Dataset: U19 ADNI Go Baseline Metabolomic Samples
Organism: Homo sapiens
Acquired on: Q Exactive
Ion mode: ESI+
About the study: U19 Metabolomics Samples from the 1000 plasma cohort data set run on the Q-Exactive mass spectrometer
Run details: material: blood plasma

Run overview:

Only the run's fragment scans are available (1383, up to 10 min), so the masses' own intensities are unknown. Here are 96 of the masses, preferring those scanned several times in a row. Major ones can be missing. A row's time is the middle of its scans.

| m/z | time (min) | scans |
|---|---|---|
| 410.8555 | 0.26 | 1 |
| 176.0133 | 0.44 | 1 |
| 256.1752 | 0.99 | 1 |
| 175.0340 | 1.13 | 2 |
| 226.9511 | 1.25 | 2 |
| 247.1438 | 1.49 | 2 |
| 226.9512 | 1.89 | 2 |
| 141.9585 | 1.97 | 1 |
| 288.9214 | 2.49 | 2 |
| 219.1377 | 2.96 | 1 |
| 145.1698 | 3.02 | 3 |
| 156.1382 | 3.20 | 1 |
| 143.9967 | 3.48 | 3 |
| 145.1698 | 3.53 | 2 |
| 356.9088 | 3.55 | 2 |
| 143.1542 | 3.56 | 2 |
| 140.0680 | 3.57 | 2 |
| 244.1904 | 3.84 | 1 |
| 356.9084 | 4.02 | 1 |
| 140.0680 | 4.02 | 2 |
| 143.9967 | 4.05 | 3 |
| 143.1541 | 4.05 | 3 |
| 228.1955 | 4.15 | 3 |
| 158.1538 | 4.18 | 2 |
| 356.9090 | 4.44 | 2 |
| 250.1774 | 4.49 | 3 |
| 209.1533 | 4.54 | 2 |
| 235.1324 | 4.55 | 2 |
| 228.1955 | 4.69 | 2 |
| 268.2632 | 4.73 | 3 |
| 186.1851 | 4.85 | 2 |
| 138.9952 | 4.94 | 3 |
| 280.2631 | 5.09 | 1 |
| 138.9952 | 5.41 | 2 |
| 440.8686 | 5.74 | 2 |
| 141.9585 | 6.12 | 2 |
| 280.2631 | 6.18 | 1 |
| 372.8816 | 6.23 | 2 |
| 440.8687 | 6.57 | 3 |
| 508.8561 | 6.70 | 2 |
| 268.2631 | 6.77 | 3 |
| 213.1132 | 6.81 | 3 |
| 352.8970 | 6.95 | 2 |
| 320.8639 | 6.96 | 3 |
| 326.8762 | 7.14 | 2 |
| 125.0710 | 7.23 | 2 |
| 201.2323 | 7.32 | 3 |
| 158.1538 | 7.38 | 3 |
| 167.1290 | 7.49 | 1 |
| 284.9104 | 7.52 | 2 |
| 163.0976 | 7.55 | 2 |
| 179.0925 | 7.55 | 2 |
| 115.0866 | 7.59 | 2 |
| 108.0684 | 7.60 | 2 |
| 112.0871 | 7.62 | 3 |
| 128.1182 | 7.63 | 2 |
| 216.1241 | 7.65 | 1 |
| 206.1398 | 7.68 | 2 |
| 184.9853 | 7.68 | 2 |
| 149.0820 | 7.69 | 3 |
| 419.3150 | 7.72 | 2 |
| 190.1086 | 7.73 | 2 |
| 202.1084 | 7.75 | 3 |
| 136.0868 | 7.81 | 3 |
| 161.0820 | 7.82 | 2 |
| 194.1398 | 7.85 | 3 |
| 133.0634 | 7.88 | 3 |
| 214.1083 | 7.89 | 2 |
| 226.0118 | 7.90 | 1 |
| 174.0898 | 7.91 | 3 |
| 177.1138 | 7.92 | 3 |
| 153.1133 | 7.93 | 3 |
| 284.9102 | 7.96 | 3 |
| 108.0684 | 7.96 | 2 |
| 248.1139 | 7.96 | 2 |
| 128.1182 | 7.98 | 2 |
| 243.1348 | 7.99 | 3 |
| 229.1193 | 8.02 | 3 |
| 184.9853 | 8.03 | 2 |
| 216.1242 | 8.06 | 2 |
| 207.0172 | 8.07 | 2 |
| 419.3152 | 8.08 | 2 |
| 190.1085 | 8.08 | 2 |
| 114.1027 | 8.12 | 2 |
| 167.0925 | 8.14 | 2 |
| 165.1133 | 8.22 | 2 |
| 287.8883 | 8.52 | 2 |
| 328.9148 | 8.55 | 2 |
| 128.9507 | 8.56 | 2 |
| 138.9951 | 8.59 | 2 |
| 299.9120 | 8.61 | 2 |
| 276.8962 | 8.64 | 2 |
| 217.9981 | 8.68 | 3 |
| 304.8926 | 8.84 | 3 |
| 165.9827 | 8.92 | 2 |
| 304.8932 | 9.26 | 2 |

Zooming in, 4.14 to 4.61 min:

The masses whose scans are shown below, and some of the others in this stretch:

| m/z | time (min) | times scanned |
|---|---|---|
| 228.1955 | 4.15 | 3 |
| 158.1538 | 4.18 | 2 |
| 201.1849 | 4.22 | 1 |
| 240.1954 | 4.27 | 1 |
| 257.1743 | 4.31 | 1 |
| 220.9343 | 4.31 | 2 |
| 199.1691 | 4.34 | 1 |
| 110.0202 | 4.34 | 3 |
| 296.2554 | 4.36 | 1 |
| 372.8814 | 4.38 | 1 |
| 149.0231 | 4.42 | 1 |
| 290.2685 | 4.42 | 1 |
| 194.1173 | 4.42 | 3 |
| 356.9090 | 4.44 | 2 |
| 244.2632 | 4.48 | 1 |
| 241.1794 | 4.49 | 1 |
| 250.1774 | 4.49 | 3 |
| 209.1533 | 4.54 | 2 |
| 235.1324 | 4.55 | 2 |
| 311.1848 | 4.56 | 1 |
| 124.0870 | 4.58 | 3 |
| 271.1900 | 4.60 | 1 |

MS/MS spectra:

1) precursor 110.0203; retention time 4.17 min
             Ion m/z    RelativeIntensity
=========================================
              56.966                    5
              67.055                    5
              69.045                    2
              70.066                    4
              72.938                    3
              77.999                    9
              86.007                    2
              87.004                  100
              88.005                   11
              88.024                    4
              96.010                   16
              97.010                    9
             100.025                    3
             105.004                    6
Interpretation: Likely inorganic or metal-containing ion. This scan alone may not settle the call. Estimated probability 0.89.

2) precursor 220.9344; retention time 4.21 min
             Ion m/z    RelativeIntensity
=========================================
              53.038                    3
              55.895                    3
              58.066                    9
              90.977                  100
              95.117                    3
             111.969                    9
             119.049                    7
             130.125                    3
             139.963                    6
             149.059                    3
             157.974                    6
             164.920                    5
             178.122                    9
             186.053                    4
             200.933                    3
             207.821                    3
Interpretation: Likely inorganic or metal-containing ion. Estimated probability 0.80.

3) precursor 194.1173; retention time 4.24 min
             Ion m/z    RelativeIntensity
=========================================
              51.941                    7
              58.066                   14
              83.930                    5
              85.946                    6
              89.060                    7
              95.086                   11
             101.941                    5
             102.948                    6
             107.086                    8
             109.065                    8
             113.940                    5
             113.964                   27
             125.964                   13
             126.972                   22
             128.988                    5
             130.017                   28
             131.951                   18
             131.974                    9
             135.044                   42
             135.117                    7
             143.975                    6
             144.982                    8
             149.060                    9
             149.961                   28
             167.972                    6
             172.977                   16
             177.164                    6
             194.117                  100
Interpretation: Ion formula C11H16NO2+; adduct and structure open. This scan alone may not settle the call.

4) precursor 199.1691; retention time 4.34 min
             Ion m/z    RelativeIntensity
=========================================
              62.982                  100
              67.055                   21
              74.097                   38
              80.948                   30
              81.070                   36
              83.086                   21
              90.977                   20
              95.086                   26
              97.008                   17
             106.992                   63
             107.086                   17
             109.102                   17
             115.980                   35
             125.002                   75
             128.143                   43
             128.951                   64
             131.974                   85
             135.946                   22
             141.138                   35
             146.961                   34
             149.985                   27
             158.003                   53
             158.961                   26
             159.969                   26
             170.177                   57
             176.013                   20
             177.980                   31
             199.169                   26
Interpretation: Likely formula C12H22O2 ([M+H]+, ion C12H23O2+). Some main peaks are unassigned, so the spectrum may be mixed.

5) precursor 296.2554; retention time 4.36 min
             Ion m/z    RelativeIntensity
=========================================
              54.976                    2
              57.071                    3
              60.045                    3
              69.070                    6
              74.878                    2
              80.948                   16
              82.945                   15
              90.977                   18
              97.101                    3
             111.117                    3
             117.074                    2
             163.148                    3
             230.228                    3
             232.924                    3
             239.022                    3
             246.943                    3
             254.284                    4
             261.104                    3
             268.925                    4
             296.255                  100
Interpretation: Ion formula C16H35NNaO2+; adduct and structure open. Another ion of the same compound would help confirm this.

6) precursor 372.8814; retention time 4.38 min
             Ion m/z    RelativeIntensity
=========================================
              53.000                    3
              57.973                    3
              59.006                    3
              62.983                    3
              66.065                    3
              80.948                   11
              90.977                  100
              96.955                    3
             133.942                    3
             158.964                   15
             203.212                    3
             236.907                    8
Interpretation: Likely inorganic or metal-containing ion. Estimated probability 0.80.

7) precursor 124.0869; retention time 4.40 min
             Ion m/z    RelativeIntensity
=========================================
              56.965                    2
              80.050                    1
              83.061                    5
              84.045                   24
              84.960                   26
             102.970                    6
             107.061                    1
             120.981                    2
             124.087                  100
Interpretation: Best ion formula, uncertain: C6H10N3+. This spectrum alone may not be enough to confirm it.

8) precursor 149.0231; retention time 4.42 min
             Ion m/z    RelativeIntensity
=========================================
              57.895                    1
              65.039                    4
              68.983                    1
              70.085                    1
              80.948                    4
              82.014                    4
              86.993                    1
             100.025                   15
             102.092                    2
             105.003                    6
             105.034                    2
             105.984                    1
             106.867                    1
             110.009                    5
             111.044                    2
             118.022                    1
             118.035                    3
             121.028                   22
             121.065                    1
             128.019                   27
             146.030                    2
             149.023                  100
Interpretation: Ion formula C8H5O3+; adduct and structure open. Possibly formed in the source.

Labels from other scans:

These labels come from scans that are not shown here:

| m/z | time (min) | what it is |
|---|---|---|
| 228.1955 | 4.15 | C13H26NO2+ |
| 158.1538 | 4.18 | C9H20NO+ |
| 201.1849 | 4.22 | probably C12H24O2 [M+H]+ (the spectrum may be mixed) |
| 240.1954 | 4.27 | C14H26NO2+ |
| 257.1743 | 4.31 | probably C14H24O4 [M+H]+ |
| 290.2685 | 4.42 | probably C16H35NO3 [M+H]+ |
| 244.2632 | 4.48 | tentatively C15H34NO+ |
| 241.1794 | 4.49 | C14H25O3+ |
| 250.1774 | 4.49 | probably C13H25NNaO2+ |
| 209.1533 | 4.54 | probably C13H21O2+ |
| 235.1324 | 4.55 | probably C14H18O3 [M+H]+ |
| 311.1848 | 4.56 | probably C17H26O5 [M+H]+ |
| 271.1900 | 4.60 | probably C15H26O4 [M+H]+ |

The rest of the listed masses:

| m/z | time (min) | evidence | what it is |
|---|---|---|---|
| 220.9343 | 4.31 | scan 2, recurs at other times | probably an inorganic or metal-containing ion (perhaps background, or a peak's tail) |
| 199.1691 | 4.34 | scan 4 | probably C12H22O2 [M+H]+ (the spectrum may be mixed) |
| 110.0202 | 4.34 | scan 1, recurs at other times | probably an inorganic or metal-containing ion (perhaps background, or a peak's tail) |
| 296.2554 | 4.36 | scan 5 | probably C16H35NNaO2+ |
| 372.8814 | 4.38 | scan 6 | probably an inorganic or metal-containing ion |
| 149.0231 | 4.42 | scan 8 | probably C8H5O3+ |
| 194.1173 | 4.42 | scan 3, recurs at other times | probably C11H16NO2+ (perhaps background, or a peak's tail) |
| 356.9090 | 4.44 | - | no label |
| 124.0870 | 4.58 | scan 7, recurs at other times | tentatively C6H10N3+ (perhaps background, or a peak's tail) |